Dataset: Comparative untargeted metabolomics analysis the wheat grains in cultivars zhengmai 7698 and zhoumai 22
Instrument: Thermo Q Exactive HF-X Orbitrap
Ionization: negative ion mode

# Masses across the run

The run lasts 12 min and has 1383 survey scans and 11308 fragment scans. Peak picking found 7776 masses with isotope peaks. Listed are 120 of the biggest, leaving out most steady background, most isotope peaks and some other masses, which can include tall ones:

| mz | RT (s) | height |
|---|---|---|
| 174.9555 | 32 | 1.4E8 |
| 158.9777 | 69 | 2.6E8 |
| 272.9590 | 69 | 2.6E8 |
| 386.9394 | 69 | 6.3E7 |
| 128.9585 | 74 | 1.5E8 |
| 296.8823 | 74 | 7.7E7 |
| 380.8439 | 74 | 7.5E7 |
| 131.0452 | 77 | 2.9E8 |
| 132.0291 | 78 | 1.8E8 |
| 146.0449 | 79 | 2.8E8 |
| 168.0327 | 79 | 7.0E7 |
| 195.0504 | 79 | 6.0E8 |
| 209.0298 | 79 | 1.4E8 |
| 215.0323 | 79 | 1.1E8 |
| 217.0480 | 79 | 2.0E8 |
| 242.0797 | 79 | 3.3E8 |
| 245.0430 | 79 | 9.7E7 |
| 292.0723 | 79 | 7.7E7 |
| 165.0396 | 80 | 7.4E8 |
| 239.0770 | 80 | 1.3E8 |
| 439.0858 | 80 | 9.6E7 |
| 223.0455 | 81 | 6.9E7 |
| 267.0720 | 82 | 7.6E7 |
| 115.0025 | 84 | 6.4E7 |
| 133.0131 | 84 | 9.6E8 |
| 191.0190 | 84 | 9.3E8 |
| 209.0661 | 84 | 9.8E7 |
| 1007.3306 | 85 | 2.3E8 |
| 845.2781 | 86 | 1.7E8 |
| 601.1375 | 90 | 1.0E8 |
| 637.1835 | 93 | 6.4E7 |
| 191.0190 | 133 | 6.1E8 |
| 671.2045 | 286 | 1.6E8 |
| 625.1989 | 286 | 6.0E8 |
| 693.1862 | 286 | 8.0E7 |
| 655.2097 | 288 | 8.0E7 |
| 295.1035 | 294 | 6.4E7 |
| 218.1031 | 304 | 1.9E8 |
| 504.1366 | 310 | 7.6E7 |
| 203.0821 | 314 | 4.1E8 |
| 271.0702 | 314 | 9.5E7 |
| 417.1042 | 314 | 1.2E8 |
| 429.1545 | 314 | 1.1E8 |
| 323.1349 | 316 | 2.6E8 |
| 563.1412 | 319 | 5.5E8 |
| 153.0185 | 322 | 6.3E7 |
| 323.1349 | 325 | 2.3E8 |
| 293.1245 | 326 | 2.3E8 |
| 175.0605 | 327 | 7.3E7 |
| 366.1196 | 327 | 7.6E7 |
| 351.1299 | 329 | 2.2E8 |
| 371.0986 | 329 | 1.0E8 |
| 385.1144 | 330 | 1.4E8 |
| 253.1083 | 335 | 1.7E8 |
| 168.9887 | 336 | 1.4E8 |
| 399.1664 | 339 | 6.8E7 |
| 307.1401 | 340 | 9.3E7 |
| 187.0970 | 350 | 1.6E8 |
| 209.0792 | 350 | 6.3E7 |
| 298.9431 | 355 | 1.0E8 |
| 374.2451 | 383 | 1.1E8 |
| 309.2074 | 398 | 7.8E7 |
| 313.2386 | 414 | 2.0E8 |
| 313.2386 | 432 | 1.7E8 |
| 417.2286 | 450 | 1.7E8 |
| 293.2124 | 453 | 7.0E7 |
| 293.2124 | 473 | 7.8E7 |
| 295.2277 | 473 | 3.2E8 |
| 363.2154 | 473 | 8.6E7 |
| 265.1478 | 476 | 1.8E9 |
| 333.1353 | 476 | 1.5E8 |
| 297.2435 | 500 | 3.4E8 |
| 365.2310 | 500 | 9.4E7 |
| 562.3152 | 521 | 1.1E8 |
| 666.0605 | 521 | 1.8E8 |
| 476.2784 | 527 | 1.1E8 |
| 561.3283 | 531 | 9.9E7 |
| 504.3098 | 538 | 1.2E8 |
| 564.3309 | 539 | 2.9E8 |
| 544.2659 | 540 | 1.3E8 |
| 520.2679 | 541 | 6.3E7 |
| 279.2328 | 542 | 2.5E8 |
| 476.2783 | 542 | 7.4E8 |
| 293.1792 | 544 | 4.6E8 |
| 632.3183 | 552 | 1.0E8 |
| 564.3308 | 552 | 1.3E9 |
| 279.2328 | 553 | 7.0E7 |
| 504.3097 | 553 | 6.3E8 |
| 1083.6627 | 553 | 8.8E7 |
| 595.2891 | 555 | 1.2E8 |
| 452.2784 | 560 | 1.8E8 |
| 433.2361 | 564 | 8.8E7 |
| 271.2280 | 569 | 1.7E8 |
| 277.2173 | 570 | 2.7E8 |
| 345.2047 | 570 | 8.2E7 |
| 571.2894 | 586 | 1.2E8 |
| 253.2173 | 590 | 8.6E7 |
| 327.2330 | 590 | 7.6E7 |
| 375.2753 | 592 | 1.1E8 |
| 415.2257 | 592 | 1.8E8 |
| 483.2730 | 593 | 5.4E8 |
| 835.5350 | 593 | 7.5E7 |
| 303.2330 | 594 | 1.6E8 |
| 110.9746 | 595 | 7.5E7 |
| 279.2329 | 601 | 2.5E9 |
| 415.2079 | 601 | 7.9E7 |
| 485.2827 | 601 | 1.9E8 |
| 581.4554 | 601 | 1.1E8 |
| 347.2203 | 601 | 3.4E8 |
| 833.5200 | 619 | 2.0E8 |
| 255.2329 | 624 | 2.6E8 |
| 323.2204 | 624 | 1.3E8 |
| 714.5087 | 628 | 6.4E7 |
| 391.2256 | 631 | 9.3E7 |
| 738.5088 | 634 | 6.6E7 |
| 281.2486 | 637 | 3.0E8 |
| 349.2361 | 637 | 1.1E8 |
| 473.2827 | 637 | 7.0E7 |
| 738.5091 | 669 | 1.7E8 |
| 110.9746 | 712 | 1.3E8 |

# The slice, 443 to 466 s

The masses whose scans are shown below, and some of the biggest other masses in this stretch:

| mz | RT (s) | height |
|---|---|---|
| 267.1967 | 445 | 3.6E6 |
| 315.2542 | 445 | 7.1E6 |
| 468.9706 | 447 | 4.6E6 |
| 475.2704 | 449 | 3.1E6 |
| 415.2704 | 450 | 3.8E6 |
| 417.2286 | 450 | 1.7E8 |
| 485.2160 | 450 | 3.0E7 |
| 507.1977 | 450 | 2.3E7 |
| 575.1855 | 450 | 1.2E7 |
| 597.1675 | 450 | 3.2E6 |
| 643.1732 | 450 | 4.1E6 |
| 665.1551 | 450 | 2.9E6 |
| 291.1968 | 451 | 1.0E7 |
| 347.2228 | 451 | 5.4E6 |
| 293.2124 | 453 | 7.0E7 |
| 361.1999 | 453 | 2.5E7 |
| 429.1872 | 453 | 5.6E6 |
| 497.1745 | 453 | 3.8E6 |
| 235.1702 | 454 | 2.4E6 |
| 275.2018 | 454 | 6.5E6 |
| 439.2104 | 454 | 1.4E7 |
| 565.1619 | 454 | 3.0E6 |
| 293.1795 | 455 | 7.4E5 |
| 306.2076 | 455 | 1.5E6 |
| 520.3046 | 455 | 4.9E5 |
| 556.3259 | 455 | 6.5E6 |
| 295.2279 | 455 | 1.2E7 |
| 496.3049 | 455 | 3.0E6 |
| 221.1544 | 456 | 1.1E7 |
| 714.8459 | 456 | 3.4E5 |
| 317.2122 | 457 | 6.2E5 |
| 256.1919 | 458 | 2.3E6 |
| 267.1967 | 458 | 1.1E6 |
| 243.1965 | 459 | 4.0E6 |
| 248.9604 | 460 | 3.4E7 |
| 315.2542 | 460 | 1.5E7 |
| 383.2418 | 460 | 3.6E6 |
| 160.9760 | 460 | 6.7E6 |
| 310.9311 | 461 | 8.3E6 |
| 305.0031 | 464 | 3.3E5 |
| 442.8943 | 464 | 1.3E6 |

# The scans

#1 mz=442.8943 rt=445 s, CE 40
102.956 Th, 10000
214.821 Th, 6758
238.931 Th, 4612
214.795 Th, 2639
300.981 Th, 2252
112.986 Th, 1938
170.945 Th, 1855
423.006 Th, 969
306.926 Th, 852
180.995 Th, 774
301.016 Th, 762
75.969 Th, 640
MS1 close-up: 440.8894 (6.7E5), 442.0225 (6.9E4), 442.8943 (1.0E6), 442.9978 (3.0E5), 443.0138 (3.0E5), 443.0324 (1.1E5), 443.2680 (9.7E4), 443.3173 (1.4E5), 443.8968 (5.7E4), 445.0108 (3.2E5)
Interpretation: Likely inorganic or metal-containing ion.

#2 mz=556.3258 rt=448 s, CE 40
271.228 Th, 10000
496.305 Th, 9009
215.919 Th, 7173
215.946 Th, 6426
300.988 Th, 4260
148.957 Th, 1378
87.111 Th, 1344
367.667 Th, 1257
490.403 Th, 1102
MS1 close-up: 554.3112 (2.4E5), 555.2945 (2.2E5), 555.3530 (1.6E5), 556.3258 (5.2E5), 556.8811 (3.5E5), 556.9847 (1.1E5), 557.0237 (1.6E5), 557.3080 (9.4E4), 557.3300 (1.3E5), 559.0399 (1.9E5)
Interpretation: Ion formula C25H51NO10P-; adduct and structure open. A better scan would help confirm this. The spectrum may be mixed.

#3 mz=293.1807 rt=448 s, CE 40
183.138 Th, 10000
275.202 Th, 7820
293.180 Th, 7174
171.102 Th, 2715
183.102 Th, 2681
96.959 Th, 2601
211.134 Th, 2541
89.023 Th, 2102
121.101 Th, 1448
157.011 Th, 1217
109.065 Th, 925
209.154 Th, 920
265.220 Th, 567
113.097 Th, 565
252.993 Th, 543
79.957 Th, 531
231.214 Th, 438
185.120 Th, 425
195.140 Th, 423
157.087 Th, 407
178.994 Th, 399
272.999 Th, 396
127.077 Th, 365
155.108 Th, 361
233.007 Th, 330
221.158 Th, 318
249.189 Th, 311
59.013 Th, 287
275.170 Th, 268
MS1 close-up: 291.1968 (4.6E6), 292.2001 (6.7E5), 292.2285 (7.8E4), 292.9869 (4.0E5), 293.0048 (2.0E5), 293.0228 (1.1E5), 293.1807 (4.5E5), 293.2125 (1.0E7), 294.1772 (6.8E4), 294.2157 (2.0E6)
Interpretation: Not annotated. The spectrum may be mixed.

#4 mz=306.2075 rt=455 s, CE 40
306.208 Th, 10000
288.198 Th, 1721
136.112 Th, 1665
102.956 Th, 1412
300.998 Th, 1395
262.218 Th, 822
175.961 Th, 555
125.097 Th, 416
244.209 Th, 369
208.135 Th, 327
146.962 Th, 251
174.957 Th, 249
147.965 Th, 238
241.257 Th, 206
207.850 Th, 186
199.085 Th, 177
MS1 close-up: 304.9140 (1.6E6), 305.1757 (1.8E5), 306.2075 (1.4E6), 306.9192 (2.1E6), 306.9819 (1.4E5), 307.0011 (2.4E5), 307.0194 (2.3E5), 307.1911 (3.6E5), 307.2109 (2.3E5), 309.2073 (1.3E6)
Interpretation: Not annotated. The spectrum may be mixed.

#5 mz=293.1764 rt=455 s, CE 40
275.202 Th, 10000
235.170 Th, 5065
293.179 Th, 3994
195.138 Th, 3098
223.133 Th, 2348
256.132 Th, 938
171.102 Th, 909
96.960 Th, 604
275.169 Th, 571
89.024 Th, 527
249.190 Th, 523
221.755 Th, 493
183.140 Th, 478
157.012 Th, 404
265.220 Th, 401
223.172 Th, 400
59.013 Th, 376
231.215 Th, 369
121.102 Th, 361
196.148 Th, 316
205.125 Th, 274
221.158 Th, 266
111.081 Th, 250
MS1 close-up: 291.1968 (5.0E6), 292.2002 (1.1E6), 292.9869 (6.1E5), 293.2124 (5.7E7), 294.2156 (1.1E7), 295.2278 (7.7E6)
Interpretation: Ion formula probably C17H25O4-. The call may need more than this one scan. The spectrum may be mixed.

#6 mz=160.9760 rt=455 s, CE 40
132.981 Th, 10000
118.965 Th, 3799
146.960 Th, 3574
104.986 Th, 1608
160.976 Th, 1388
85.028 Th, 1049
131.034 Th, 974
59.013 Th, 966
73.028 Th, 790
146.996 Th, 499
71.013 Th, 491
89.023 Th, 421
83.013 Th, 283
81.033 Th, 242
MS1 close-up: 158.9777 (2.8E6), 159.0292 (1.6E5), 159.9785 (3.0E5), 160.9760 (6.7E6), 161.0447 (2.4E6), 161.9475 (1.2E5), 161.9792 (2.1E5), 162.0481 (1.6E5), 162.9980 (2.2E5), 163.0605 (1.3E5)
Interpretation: Neutral losses: CO to 132.981, C2H2O to 118.965.

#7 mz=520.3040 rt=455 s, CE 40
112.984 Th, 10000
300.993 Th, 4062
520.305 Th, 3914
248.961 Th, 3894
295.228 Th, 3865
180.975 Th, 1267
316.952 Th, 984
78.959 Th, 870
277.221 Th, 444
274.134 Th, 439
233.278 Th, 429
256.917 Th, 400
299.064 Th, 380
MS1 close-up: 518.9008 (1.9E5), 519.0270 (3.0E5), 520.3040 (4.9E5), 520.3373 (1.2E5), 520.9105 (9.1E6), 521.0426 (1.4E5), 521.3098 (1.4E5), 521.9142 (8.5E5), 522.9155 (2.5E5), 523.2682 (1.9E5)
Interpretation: Ion formula probably C25H47NO8P-. Another ion of the same compound would help confirm this. Much of the strong signal is not assigned to this ion. The spectrum may be mixed.

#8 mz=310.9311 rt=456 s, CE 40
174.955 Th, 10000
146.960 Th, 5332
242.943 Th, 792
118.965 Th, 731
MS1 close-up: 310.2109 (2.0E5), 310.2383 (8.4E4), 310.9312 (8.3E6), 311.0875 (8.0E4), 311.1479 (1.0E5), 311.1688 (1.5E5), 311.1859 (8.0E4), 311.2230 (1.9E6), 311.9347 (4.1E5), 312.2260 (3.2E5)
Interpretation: Likely inorganic or metal-containing ion.

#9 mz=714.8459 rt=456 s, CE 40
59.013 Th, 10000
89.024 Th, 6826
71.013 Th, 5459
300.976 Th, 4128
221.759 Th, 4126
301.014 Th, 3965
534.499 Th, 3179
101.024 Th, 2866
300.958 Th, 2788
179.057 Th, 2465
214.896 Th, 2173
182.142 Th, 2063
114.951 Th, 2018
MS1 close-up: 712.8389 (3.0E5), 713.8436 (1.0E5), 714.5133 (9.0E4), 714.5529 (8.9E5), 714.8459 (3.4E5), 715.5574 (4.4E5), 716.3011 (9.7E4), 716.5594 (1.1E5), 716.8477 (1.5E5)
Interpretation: Unknown. The spectrum may be mixed.

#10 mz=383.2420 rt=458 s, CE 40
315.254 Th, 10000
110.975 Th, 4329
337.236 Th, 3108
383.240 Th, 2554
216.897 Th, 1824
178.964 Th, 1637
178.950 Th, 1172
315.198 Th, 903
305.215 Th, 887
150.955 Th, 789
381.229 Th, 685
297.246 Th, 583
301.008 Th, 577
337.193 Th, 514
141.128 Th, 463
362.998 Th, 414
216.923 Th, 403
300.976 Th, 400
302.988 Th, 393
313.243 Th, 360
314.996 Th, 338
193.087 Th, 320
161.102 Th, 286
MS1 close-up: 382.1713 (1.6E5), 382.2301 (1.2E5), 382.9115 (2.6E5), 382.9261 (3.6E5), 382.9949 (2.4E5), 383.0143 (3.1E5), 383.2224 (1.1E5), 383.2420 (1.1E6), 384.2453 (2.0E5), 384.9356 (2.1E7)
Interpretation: Ion formula probably C19H36NaO6-. Another ion of the same compound would help confirm this. The spectrum may be mixed.

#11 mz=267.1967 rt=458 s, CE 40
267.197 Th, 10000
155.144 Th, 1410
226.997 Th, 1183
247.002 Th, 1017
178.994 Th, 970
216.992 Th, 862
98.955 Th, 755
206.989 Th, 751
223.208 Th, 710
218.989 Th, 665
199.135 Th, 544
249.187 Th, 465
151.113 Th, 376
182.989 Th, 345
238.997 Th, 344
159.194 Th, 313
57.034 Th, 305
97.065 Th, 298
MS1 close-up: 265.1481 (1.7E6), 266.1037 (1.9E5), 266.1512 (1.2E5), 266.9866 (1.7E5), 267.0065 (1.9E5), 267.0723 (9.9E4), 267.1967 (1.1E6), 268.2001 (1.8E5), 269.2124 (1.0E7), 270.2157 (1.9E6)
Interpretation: Ion formula probably C16H27O3-.

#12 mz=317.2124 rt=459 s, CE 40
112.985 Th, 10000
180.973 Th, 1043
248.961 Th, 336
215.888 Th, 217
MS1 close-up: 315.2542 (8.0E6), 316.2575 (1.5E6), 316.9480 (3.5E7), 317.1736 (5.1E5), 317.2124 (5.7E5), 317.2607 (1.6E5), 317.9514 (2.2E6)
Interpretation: Ion formula probably C20H29O3-. Another ion of the same compound would help confirm this. Much of the strong signal is not assigned to this ion. The spectrum may be mixed.

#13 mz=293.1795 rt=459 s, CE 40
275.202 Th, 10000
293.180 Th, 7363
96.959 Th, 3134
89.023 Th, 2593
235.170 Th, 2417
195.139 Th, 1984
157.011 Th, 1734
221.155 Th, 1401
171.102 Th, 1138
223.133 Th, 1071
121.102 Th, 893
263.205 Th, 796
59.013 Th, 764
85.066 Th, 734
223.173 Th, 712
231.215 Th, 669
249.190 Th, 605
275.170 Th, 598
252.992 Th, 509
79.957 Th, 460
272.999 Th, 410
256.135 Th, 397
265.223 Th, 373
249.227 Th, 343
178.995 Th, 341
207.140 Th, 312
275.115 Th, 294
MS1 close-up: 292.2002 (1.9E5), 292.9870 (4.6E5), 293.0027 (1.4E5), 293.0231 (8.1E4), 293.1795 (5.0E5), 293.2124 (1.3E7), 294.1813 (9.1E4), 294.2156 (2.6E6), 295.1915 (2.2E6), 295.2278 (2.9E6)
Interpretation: Ion formula probably C14H29O4S-. The call may need more than this one scan. The spectrum may be mixed.

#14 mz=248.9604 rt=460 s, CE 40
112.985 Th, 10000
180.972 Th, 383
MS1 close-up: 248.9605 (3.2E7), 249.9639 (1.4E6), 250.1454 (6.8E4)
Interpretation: Probably not a sample metabolite as such: salt cluster ion, C4O4F6Na-.

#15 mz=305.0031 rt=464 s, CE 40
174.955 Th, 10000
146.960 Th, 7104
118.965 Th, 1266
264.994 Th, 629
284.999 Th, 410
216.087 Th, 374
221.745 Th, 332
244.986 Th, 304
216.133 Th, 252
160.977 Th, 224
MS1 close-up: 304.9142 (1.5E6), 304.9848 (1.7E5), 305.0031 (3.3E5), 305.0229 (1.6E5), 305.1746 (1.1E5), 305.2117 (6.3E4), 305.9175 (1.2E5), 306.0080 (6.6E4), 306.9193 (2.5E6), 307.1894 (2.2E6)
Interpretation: Likely inorganic or metal-containing ion. The spectrum may be mixed.

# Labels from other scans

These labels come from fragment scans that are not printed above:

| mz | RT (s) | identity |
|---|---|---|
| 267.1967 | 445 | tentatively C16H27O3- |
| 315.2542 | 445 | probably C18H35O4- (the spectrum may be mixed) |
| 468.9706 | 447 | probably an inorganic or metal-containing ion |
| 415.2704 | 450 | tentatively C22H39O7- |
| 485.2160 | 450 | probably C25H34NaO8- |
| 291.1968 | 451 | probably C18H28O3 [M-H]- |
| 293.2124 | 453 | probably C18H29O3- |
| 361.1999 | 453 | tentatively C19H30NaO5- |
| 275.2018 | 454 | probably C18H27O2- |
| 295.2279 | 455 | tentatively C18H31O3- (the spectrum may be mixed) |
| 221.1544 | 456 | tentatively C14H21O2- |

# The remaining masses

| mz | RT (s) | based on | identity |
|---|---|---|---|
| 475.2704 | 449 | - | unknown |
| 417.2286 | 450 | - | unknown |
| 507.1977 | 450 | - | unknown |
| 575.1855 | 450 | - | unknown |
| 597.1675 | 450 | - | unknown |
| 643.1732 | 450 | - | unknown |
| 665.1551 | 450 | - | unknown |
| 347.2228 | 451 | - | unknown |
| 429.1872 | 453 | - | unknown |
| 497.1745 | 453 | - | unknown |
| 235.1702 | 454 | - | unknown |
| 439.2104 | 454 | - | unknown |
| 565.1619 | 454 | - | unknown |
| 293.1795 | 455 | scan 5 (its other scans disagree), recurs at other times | tentatively C17H25O4- (the spectrum may be mixed) (perhaps background, or a peak's tail) |
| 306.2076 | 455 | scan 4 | unknown |
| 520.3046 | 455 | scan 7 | tentatively C25H47NO8P- (the spectrum may be mixed) |
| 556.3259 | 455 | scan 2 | probably C25H51NO10P- (the spectrum may be mixed) |
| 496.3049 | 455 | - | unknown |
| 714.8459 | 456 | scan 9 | unknown |
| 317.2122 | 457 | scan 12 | tentatively C20H29O3- (the spectrum may be mixed) |
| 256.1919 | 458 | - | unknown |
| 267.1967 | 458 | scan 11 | tentatively C16H27O3- |
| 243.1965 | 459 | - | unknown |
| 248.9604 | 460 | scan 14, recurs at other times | probably a salt cluster ion (perhaps background, or a peak's tail) |
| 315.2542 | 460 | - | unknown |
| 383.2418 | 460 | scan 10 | tentatively C19H36NaO6- (the spectrum may be mixed) |
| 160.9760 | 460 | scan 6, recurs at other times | unknown (perhaps background, or a peak's tail) |
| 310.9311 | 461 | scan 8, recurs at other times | probably an inorganic or metal-containing ion (perhaps background, or a peak's tail) |
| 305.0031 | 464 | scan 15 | probably an inorganic or metal-containing ion |
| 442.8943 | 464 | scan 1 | probably an inorganic or metal-containing ion |